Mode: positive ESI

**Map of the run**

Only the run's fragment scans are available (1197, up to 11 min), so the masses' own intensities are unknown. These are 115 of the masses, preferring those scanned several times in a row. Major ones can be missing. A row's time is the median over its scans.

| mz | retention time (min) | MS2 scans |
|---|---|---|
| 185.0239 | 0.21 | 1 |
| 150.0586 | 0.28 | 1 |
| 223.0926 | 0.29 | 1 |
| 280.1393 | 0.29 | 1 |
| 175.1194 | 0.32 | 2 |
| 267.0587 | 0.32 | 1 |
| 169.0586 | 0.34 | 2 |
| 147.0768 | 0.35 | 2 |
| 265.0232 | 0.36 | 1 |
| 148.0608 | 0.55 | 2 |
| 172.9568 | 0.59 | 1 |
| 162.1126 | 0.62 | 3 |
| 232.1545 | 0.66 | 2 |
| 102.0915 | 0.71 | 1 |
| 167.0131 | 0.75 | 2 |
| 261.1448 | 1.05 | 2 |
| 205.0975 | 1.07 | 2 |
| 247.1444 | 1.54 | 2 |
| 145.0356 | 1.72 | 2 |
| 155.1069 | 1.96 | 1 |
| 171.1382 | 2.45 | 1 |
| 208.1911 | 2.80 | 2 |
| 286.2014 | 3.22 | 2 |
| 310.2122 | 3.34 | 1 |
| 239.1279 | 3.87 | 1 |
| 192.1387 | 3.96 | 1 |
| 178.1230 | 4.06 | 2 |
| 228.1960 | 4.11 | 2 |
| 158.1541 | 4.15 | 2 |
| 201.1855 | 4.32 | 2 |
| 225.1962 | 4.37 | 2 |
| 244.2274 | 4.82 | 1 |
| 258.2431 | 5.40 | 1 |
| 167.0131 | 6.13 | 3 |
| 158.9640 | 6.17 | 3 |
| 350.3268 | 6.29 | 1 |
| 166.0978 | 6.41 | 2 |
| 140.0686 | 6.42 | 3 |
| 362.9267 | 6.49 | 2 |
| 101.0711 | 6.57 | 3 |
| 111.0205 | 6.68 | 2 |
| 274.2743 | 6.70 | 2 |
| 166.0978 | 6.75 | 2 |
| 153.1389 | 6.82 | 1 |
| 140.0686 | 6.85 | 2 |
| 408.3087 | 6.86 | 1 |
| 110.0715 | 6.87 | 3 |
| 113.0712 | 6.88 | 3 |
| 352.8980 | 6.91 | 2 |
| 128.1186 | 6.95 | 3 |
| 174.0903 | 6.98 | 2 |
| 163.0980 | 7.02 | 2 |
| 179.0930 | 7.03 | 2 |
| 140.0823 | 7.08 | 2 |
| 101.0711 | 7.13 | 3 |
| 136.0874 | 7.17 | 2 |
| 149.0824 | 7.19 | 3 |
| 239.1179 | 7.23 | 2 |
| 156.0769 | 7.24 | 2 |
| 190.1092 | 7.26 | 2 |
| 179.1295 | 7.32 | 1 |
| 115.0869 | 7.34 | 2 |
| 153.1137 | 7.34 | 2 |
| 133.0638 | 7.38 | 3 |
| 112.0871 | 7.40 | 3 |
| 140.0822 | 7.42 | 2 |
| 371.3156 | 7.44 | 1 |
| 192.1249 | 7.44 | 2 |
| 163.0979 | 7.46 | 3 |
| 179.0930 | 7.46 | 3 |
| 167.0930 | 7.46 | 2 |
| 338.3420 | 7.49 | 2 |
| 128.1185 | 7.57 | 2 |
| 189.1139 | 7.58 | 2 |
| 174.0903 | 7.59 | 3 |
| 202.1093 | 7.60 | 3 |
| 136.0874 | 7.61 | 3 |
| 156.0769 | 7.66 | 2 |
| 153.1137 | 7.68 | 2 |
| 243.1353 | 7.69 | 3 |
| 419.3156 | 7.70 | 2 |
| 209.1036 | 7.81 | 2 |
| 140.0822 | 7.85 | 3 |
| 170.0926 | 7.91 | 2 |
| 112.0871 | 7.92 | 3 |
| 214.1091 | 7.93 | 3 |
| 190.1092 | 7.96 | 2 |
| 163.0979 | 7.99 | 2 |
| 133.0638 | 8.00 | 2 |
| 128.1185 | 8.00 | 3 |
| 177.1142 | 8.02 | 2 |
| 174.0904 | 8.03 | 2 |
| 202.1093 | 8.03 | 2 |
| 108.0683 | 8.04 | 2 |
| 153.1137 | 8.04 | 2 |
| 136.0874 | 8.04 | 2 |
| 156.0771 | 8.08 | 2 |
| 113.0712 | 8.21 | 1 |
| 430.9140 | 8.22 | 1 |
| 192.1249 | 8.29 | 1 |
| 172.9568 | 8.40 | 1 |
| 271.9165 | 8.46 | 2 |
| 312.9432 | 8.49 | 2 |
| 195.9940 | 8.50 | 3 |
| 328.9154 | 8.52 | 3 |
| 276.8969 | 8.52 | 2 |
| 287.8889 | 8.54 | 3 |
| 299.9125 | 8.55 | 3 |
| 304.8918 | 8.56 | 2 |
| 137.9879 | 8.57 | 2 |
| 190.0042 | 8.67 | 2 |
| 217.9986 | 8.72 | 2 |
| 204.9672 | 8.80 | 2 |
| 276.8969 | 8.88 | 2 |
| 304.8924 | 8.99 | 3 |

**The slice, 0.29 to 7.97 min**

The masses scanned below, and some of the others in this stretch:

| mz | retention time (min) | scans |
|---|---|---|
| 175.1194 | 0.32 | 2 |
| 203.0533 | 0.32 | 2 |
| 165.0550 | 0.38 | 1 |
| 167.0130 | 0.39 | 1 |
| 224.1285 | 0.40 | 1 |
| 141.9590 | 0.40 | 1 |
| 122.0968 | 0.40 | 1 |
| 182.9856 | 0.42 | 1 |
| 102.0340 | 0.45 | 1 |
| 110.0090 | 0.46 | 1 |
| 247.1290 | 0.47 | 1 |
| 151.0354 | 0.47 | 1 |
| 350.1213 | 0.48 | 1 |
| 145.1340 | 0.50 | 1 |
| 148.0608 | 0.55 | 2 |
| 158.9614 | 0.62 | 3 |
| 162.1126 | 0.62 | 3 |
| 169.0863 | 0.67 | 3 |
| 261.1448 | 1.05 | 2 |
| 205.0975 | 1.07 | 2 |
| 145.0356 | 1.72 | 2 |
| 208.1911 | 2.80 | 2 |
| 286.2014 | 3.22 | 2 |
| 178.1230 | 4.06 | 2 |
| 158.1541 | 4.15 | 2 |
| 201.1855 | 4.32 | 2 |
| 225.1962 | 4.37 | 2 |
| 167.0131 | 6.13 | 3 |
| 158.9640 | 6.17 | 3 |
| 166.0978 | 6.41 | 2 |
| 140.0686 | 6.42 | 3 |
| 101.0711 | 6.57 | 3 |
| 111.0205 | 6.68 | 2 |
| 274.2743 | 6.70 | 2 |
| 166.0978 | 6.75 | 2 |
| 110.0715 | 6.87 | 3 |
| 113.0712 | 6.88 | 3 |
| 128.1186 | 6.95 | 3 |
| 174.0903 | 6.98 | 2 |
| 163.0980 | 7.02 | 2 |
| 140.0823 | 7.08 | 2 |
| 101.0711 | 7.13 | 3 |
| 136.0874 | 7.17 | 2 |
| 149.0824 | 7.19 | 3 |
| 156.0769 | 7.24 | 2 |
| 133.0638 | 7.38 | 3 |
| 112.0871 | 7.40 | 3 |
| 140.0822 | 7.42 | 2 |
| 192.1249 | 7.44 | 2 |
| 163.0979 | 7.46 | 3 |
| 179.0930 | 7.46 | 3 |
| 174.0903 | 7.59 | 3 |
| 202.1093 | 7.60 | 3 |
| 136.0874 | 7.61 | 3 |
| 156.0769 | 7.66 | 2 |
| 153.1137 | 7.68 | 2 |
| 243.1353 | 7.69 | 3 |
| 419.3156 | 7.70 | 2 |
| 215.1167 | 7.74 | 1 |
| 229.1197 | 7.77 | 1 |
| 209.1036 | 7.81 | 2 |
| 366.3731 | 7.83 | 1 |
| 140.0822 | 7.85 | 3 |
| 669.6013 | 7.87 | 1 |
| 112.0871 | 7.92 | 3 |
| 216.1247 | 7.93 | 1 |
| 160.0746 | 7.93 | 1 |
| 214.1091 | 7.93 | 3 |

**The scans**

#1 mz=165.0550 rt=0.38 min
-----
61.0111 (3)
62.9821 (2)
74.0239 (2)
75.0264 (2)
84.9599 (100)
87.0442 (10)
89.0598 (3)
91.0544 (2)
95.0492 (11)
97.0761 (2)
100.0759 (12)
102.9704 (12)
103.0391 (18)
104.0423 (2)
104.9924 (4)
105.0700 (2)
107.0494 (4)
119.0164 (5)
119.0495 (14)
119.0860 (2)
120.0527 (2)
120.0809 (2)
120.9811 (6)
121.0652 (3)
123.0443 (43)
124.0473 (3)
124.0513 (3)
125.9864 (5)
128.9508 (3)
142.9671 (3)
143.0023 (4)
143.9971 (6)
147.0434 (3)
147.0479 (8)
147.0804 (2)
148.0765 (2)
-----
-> Composition C9H9O3+; not identified further. Some main peaks are unassigned, so the spectrum may be mixed.

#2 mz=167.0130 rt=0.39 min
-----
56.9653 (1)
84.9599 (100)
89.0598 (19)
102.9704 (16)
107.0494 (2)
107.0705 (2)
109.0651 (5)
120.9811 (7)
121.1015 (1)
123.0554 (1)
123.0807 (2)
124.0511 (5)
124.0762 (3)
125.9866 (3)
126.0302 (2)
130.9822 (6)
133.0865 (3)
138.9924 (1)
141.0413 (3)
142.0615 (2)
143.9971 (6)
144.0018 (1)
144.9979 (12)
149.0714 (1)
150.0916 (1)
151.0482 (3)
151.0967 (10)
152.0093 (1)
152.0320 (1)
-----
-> Reads as inorganic or metal-containing ion.

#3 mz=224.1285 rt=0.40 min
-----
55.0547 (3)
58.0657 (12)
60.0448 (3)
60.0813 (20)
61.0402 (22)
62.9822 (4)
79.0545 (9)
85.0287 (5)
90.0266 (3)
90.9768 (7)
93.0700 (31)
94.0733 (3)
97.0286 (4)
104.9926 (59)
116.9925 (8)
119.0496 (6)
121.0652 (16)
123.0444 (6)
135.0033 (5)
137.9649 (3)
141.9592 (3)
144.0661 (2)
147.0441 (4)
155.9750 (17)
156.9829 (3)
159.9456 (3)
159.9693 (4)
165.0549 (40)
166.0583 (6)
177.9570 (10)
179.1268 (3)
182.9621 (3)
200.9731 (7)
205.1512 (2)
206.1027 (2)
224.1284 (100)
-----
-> Tentative composition C12H18NO3+.

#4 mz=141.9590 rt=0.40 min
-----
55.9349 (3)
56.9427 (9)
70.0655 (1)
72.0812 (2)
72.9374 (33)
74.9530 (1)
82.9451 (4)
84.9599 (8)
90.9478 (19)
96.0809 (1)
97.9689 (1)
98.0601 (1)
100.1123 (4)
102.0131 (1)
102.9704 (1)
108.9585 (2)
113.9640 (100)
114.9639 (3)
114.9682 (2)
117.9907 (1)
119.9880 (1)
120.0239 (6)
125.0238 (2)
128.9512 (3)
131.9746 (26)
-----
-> Reads as inorganic or metal-containing ion.

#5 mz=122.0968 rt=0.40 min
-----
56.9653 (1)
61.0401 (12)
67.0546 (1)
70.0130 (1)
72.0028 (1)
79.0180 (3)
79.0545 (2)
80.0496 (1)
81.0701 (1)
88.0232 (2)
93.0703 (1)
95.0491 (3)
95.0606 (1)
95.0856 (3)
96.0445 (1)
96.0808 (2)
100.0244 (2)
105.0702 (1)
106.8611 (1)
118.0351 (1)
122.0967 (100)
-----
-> Tentative composition C8H12N+. This scan alone may not settle the call.

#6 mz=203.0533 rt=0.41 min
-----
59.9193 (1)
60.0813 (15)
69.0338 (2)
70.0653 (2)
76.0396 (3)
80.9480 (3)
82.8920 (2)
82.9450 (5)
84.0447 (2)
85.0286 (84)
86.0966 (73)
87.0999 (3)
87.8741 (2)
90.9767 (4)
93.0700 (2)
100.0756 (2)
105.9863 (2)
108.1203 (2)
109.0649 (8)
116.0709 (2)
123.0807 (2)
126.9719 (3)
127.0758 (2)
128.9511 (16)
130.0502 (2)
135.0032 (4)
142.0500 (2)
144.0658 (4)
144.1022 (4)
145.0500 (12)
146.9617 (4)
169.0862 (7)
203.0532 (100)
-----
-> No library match. Formula: undetermined. Fragments with one fitting formula: 85.0286 C4H5O2+. Commonly read as 85.0286 (the acylcarnitine marker), though other structures fit.

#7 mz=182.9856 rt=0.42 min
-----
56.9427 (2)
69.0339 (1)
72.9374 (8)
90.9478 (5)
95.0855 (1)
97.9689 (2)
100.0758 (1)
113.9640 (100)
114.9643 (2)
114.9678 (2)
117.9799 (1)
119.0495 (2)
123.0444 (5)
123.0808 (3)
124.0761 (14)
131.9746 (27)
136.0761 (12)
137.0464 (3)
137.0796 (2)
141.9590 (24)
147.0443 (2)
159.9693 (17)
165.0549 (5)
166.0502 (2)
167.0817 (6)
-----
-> Reads as inorganic or metal-containing ion.

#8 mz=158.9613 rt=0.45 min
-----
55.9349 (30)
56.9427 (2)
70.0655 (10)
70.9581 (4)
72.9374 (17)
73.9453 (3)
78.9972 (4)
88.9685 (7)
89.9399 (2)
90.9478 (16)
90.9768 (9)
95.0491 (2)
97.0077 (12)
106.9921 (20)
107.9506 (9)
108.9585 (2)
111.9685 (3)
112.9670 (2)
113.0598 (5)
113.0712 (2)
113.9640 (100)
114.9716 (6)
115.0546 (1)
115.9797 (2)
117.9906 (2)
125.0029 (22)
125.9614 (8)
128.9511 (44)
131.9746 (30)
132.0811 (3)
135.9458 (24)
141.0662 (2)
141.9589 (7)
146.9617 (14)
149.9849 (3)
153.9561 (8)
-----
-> Reads as salt cluster ion.

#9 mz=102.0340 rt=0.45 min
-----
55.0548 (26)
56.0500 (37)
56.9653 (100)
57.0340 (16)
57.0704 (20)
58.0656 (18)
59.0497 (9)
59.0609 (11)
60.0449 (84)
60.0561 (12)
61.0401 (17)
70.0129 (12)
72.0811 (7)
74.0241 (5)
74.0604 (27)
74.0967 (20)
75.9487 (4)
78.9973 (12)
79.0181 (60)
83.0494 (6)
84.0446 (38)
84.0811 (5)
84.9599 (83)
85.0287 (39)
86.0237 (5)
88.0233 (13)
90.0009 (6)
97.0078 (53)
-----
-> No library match. Formula: undetermined.

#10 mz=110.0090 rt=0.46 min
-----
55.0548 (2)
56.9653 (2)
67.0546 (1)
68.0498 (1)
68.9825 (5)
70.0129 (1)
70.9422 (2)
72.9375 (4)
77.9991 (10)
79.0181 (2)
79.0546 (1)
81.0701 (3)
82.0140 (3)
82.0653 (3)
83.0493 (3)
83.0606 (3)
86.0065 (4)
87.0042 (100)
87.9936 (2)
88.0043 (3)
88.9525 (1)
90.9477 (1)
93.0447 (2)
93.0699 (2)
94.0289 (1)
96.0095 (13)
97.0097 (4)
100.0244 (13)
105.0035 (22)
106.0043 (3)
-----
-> Probably not a sample metabolite as such: magnesium adduct ion, MgC3H4NO2+.

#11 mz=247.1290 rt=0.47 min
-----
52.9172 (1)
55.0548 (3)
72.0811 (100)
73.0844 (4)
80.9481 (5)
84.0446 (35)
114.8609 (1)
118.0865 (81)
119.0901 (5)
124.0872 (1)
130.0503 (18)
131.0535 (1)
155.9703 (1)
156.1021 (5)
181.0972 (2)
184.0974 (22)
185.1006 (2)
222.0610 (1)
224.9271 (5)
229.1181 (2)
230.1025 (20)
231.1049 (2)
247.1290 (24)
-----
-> Likely gamma-glutamylvaline, CC(C)C(NC(=O)CCC(N)C(=O)O)C(=O)O (C10H18N2O5, [M+H]+). Class: Carboxylic acids and derivatives.
Peak formulas, by exact mass:
m/z 72.0811 C4H10N+ valine immonium
m/z 84.0446 C4H6NO+ (C6H13NO4 lost)
m/z 118.0865 C5H12NO2+ from *NC(C(=O)O)C(C)C
m/z 130.0503 C5H8NO3+ from *C(=O)CCC(N)C(=O)O
m/z 156.1021 C8H14NO2+ (C2H5NO3 lost)
m/z 184.0974 C9H14NO3+ (CH5NO2 lost)
m/z 230.1025 C10H16NO5+ (NH3 lost)
m/z 247.1290 C10H19N2O5+ (precursor)
Candidates for C10H18N2O5 [M+H]+, with the chance of each:
70% gamma-glutamylvaline, CC(C)C(NC(=O)CCC(N)C(=O)O)C(=O)O
4% 2-amino-5-[[(1S)-1-carboxybutyl]amino]-5-oxopentanoic acid, CCCC(NC(=O)CCC(N)C(=O)O)C(=O)O
26% not listed

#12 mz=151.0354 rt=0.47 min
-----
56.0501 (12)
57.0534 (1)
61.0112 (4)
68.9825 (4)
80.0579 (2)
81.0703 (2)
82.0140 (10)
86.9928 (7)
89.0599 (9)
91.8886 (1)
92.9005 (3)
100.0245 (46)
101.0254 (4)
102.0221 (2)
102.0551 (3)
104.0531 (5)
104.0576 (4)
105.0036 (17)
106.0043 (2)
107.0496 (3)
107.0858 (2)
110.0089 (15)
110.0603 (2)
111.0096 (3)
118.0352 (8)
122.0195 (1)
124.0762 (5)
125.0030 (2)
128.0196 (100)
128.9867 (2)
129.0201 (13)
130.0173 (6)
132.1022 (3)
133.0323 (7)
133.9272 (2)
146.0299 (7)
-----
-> Probably not a sample metabolite as such: magnesium adduct ion, MgC5H7N2O2+.

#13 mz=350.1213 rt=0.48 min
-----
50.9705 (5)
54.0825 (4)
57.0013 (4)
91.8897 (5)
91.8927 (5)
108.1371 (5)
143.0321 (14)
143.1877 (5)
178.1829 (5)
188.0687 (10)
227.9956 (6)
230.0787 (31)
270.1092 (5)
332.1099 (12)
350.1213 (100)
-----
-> Composition C15H21NNaO7+; not identified further. This scan alone may not settle the call.
Peak formulas, by exact mass:
m/z 143.0321 C4H8NaO4+
m/z 188.0687 C9H11NNaO2+ (C6H10O5 lost)
m/z 230.0787 C11H13NNaO3+ (C4H8O4 lost)
m/z 332.1099 C15H19NNaO6+ (H2O lost)
m/z 350.1213 C15H21NNaO7+ (precursor)

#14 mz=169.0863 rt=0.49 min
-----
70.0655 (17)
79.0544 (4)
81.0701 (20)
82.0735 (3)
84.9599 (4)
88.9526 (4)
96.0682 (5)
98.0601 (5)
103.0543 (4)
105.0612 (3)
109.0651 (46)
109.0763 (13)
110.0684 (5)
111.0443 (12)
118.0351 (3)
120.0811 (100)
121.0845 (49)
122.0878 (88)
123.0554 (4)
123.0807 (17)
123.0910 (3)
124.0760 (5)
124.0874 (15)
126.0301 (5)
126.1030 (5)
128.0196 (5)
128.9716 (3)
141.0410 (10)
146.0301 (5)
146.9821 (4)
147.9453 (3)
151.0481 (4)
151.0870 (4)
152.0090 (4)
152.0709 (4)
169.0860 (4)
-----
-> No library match. Formula: undetermined. Precursor loses CH2O2 to 123.0807, C2H4O2 to 109.0651. Fragments with one fitting formula: 124.0874 C6H10N3+, 123.0807 C8H11O+, 120.0811 C8H10N+, 111.0443 C6H7O2+, 109.0763 C6H9N2+, 109.0651 C7H9O+, 81.0701 C6H9+. Commonly read as 120.0811 (phenylalanine immonium), though other structures fit.

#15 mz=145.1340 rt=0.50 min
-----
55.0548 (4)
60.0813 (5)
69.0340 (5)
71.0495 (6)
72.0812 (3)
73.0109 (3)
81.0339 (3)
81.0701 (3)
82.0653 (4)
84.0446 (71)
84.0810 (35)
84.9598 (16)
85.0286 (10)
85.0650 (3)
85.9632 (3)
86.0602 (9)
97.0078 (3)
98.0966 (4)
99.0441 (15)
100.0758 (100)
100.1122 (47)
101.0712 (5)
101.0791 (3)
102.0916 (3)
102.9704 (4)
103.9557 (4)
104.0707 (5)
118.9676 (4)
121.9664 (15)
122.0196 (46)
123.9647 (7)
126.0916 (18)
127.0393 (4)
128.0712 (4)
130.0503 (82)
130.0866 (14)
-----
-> Tentative composition C7H17N2O+. Some main peaks are unassigned, so the spectrum may be mixed.

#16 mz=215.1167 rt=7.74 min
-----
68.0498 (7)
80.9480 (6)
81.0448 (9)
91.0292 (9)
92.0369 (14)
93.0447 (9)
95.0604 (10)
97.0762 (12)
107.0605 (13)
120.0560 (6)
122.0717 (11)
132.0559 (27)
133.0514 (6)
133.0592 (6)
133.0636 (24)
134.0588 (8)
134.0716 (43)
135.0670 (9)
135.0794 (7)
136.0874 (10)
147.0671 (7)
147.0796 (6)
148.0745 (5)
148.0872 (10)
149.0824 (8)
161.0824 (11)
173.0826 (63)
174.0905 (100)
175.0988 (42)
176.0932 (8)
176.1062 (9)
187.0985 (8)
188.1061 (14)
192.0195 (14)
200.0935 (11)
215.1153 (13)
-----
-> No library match. Formula: undetermined. Precursor loses HCN to 188.1061. Fragments with one fitting formula: 173.0826 C9H9N4+, 161.0824 C8H9N4+, 149.0824 C7H9N4+, 148.0872 C8H10N3+, 147.0671 C7H7N4+, 107.0605 C6H7N2+, 97.0762 C5H9N2+, 95.0604 C5H7N2+, 93.0447 C5H5N2+, 91.0292 C5H3N2+, 81.0448 C4H5N2+, 68.0498 C4H6N+.

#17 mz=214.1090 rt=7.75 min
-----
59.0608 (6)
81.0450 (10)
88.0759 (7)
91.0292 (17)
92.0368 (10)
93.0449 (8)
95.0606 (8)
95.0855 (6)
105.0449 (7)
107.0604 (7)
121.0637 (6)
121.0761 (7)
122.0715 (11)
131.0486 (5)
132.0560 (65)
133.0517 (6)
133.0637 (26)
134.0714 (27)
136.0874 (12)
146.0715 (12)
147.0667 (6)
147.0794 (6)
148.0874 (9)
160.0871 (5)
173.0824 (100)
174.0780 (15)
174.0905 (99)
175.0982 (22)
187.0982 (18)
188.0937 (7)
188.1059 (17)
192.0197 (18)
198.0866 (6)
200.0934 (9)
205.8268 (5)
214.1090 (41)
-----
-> Composition C11H12N5+; not identified further. This scan alone may not settle the call.
Peak formulas, by exact mass:
m/z 59.0608 C2H7N2+ (C9H5N3 lost)
m/z 81.0450 C4H5N2+ (C7H7N3 lost)
m/z 91.0292 C5H3N2+ (C6H9N3 lost)
m/z 93.0449 C5H5N2+ (C6H7N3 lost)
m/z 95.0606 C5H7N2+ (C6H5N3 lost)
m/z 105.0449 C6H5N2+ (C5H7N3 lost)
m/z 107.0604 C6H7N2+ (C5H5N3 lost)
m/z 121.0761 C7H9N2+ (C4H3N3 lost)
m/z 122.0715 C6H8N3+ (C5H4N2 lost)
m/z 132.0560 C7H6N3+ (C4H6N2 lost)
m/z 133.0517 C6H5N4+ (C5H7N lost)
m/z 133.0637 C7H7N3+•
m/z 134.0714 C7H8N3+ (C4H4N2 lost)
m/z 136.0874 C7H10N3+ (C4H2N2 lost)
m/z 146.0715 C8H8N3+ (C3H4N2 lost)
m/z 147.0667 C7H7N4+ (C4H5N lost)
m/z 148.0874 C8H10N3+ (C3H2N2 lost)
m/z 160.0871 C9H10N3+ (C2H2N2 lost)
m/z 173.0824 C9H9N4+ (C2H3N lost)
m/z 174.0780 C8H8N5+ (C3H4 lost)
m/z 174.0905 C9H10N4+•
m/z 175.0982 C9H11N4+ (C2HN lost)
m/z 187.0982 C10H11N4+ (HCN lost)
m/z 188.0937 C9H10N5+ (C2H2 lost)
m/z 188.1059 C10H12N4+•
m/z 200.0934 C10H10N5+ (CH2 lost)
m/z 214.1090 C11H12N5+ (precursor)

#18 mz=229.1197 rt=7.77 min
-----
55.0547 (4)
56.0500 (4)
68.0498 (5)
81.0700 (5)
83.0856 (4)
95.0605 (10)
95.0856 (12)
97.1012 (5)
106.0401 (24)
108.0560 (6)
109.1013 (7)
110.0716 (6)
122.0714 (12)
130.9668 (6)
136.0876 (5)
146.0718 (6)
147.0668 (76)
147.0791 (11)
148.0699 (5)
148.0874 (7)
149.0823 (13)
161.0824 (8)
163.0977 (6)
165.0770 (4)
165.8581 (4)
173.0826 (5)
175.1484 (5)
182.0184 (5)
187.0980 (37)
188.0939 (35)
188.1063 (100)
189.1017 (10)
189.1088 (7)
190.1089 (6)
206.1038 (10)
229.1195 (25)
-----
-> Tentative composition C11H13N6+. The call may need more than this one scan.
Peak formulas, by exact mass:
m/z 55.0547 C4H7+ (C7H6N6 lost)
m/z 56.0500 C3H6N+ (C8H7N5 lost)
m/z 68.0498 C4H6N+ (C7H7N5 lost)
m/z 81.0700 C6H9+ (C5H4N6 lost)
m/z 95.0605 C5H7N2+ (C6H6N4 lost)
m/z 95.0856 C7H11+ (C4H2N6 lost)
m/z 106.0401 C5H4N3+ (C6H9N3 lost)
m/z 108.0560 C5H6N3+ (C6H7N3 lost)
m/z 110.0716 C5H8N3+ (C6H5N3 lost)
m/z 122.0714 C6H8N3+ (C5H5N3 lost)
m/z 136.0876 C7H10N3+ (C4H3N3 lost)
m/z 146.0718 C8H8N3+ (C3H5N3 lost)
m/z 147.0668 C7H7N4+ (C4H6N2 lost)
m/z 147.0791 C8H9N3+•
m/z 148.0874 C8H10N3+ (C3H3N3 lost)
m/z 149.0823 C7H9N4+ (C4H4N2 lost)
m/z 161.0824 C8H9N4+ (C3H4N2 lost)
m/z 163.0977 C8H11N4+ (C3H2N2 lost)
m/z 173.0826 C9H9N4+ (C2H4N2 lost)
m/z 187.0980 C10H11N4+ (CH2N2 lost)
m/z 188.0939 C9H10N5+ (C2H3N lost)
m/z 188.1063 C10H12N4+•
m/z 229.1195 C11H13N6+ (precursor)

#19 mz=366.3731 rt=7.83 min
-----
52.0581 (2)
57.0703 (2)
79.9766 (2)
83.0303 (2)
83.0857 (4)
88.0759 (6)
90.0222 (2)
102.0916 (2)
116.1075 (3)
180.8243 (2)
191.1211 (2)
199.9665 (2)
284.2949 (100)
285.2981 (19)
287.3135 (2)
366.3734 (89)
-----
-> Likely N-cyclohexyloctadecanamide, CCCCCCCCCCCCCCCCCC(=O)NC1CCCCC1 or a close isomer (C24H47NO, [M+H]+). Class: Fatty Acyls.
Peak formulas, by exact mass:
m/z 88.0759 C4H10NO+
m/z 284.2949 C18H38NO+ (C6H10 lost)
m/z 366.3734 C24H48NO+ (precursor)

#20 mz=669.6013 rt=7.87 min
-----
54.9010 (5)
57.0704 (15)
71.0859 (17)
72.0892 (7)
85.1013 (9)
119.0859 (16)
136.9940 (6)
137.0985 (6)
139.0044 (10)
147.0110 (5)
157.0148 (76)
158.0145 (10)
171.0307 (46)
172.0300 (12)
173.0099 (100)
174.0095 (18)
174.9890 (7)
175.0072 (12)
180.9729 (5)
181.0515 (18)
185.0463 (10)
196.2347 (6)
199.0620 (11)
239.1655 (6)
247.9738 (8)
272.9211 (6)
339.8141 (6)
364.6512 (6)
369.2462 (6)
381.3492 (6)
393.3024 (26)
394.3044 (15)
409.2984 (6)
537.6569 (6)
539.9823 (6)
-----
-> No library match. Formula: undetermined. Fragments with one fitting formula: 119.0859 C9H11+, 85.1013 C6H13+, 71.0859 C5H11+, 57.0704 C4H9+.

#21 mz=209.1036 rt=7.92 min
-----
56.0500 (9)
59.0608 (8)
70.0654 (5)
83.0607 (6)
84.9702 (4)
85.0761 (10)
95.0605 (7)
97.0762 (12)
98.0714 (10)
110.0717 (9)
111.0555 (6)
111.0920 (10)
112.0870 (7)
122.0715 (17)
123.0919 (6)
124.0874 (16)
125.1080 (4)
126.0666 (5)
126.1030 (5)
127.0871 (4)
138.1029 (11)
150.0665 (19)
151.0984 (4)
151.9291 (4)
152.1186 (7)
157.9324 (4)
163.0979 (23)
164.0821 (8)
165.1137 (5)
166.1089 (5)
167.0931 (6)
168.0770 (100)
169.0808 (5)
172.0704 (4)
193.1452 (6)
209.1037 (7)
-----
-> Tentative composition C9H13N4O2+. This scan alone may not settle the call.
Peak formulas, by exact mass:
m/z 56.0500 C3H6N+ (C6H7N3O2 lost)
m/z 59.0608 C2H7N2+ (C7H6N2O2 lost)
m/z 70.0654 C4H8N+ (C5H5N3O2 lost)
m/z 83.0607 C4H7N2+ (C5H6N2O2 lost)
m/z 85.0761 C4H9N2+ (C5H4N2O2 lost)
m/z 95.0605 C5H7N2+ (C4H6N2O2 lost)
m/z 97.0762 C5H9N2+ (C4H4N2O2 lost)
m/z 98.0714 C4H8N3+ (C5H5NO2 lost)
m/z 110.0717 C5H8N3+ (C4H5NO2 lost)
m/z 111.0555 C5H7N2O+ (C4H6N2O lost)
m/z 111.0920 C6H11N2+ (C3H2N2O2 lost)
m/z 112.0870 C5H10N3+ (C4H3NO2 lost)
m/z 122.0715 C6H8N3+ (C3H5NO2 lost)
m/z 123.0919 C7H11N2+ (C2H2N2O2 lost)
m/z 124.0874 C6H10N3+ (C3H3NO2 lost)
m/z 125.1080 C7H13N2+ (C2N2O2 lost)
m/z 126.0666 C5H8N3O+ (C4H5NO lost)
m/z 126.1030 C6H12N3+ (C3HNO2 lost)
m/z 127.0871 C6H11N2O+ (C3H2N2O lost)
m/z 138.1029 C7H12N3+ (C2HNO2 lost)
m/z 150.0665 C7H8N3O+ (C2H5NO lost)
m/z 151.0984 C7H11N4+ (C2H2O2 lost)
m/z 163.0979 C8H11N4+ (CH2O2 lost)
m/z 164.0821 C8H10N3O+ (CH3NO lost)
m/z 165.1137 C8H13N4+ (CO2 lost)
m/z 167.0931 C7H11N4O+ (C2H2O lost)
m/z 168.0770 C7H10N3O2+ (C2H3N lost)
m/z 209.1037 C9H13N4O2+ (precursor)

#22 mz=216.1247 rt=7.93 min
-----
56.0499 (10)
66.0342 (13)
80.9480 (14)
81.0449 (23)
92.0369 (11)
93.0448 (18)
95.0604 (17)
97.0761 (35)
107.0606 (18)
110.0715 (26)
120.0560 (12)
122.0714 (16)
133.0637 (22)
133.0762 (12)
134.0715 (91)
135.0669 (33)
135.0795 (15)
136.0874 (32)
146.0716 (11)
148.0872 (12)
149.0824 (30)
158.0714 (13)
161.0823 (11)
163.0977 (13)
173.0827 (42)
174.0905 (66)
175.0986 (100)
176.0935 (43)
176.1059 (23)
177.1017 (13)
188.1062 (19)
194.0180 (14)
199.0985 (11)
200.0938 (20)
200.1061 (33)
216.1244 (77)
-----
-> Tentative composition C11H14N5+. The call may need more than this one scan.
Peak formulas, by exact mass:
m/z 56.0499 C3H6N+ (C8H8N4 lost)
m/z 66.0342 C4H4N+ (C7H10N4 lost)
m/z 81.0449 C4H5N2+ (C7H9N3 lost)
m/z 92.0369 C5H4N2+•
m/z 93.0448 C5H5N2+ (C6H9N3 lost)
m/z 95.0604 C5H7N2+ (C6H7N3 lost)
m/z 97.0761 C5H9N2+ (C6H5N3 lost)
m/z 107.0606 C6H7N2+ (C5H7N3 lost)
m/z 110.0715 C5H8N3+ (C6H6N2 lost)
m/z 120.0560 C6H6N3+ (C5H8N2 lost)
m/z 122.0714 C6H8N3+ (C5H6N2 lost)
m/z 133.0637 C7H7N3+•
m/z 133.0762 C8H9N2+ (C3H5N3 lost)
m/z 134.0715 C7H8N3+ (C4H6N2 lost)
m/z 135.0669 C6H7N4+ (C5H7N lost)
m/z 135.0795 C7H9N3+•
m/z 136.0874 C7H10N3+ (C4H4N2 lost)
m/z 146.0716 C8H8N3+ (C3H6N2 lost)
m/z 148.0872 C8H10N3+ (C3H4N2 lost)
m/z 149.0824 C7H9N4+ (C4H5N lost)
m/z 158.0714 C9H8N3+ (C2H6N2 lost)
m/z 161.0823 C8H9N4+ (C3H5N lost)
m/z 163.0977 C8H11N4+ (C3H3N lost)
m/z 173.0827 C9H9N4+ (C2H5N lost)
m/z 174.0905 C9H10N4+•
m/z 175.0986 C9H11N4+ (C2H3N lost)
m/z 176.0935 C8H10N5+ (C3H4 lost)
m/z 176.1059 C9H12N4+•
m/z 188.1062 C10H12N4+•
m/z 199.0985 C11H11N4+ (NH3 lost)
m/z 200.0938 C10H10N5+ (CH4 lost)
m/z 200.1061 C11H12N4+•
m/z 216.1244 C11H14N5+ (precursor)

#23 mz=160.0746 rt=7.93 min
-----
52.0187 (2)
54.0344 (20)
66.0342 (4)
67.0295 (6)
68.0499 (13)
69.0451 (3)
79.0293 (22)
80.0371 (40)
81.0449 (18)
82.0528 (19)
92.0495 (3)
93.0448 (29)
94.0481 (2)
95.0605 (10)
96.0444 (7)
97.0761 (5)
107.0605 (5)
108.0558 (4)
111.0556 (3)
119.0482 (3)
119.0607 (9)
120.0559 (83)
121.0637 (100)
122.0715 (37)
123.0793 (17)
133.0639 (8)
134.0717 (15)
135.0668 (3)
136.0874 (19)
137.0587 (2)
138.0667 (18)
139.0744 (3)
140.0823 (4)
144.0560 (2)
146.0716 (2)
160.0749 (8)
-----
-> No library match. Formula: undetermined. Fragments with one fitting formula: 120.0559 C6H6N3+, 119.0607 C7H7N2+, 97.0761 C5H9N2+, 96.0444 C5H6NO+, 93.0448 C5H5N2+, 68.0499 C4H6N+, 54.0344 C3H4N+.

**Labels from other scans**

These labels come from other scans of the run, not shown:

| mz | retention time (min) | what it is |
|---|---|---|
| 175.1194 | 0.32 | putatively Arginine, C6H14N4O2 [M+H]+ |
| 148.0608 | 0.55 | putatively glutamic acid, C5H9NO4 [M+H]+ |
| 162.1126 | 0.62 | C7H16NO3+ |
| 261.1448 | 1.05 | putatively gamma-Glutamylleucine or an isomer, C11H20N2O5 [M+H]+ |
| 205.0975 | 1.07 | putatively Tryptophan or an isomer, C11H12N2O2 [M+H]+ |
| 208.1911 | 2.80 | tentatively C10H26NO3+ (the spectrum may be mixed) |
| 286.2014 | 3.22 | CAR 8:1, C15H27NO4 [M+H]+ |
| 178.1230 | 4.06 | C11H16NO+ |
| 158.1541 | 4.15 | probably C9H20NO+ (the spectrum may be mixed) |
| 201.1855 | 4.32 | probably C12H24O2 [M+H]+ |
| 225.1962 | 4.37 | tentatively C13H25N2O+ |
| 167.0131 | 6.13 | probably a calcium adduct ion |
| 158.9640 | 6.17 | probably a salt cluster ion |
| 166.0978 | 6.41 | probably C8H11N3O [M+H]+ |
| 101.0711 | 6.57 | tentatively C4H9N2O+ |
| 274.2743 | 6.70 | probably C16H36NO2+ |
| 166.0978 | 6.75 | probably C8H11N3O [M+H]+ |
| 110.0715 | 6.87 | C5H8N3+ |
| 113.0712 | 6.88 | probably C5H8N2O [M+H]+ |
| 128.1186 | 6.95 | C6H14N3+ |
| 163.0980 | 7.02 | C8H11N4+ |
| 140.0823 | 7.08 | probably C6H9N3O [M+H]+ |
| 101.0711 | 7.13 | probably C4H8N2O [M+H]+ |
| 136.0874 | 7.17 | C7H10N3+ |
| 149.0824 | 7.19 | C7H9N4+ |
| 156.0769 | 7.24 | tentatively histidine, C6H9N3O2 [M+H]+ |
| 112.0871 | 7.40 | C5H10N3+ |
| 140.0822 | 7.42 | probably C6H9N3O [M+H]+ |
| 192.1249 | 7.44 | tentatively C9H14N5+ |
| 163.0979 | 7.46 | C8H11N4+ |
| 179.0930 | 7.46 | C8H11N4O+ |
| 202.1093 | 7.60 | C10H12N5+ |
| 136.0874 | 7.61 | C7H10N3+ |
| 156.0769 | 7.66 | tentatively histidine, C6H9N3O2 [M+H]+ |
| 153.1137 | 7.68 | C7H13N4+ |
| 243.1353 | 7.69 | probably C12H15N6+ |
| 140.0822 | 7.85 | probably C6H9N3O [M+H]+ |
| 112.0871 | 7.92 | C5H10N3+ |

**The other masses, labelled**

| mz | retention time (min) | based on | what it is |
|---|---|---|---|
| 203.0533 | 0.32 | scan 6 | no label |
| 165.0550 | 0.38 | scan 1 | probably C9H9O3+ (the spectrum may be mixed) |
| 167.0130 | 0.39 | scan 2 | probably an inorganic or metal-containing ion |
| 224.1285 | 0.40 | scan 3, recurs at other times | tentatively C12H18NO3+ (perhaps background, or a peak's tail) |
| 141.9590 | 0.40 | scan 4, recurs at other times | probably an inorganic or metal-containing ion (perhaps background, or a peak's tail) |
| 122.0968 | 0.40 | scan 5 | tentatively C8H12N+ |
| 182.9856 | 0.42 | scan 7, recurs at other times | probably an inorganic or metal-containing ion (perhaps background, or a peak's tail) |
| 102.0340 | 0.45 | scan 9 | no label |
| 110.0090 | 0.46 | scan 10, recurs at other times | probably a magnesium adduct ion (perhaps background, or a peak's tail) |
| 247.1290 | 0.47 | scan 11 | likely gamma-glutamylvaline, C10H18N2O5 [M+H]+ |
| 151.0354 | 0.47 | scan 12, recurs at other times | probably a magnesium adduct ion (perhaps background, or a peak's tail) |
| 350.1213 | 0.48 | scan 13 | probably C15H21NNaO7+ |
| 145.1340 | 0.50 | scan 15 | tentatively C7H17N2O+ (the spectrum may be mixed) |
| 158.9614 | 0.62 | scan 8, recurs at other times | probably a salt cluster ion (perhaps background, or a peak's tail) |
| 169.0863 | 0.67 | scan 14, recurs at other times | no label (perhaps background, or a peak's tail) |
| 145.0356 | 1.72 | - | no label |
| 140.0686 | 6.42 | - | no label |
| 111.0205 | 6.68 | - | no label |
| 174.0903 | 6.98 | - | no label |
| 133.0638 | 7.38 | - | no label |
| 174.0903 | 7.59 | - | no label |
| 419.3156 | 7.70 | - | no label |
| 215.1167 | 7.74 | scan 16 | no label |
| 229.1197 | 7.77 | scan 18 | tentatively C11H13N6+ |
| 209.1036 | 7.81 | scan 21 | tentatively C9H13N4O2+ |
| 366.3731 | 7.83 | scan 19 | likely N-cyclohexyloctadecanamide or an isomer, C24H47NO [M+H]+, usually a lab contaminant |
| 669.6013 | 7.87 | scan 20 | no label |
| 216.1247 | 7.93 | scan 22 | tentatively C11H14N5+ |
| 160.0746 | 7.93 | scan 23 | no label |
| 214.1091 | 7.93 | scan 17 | probably C11H12N5+ |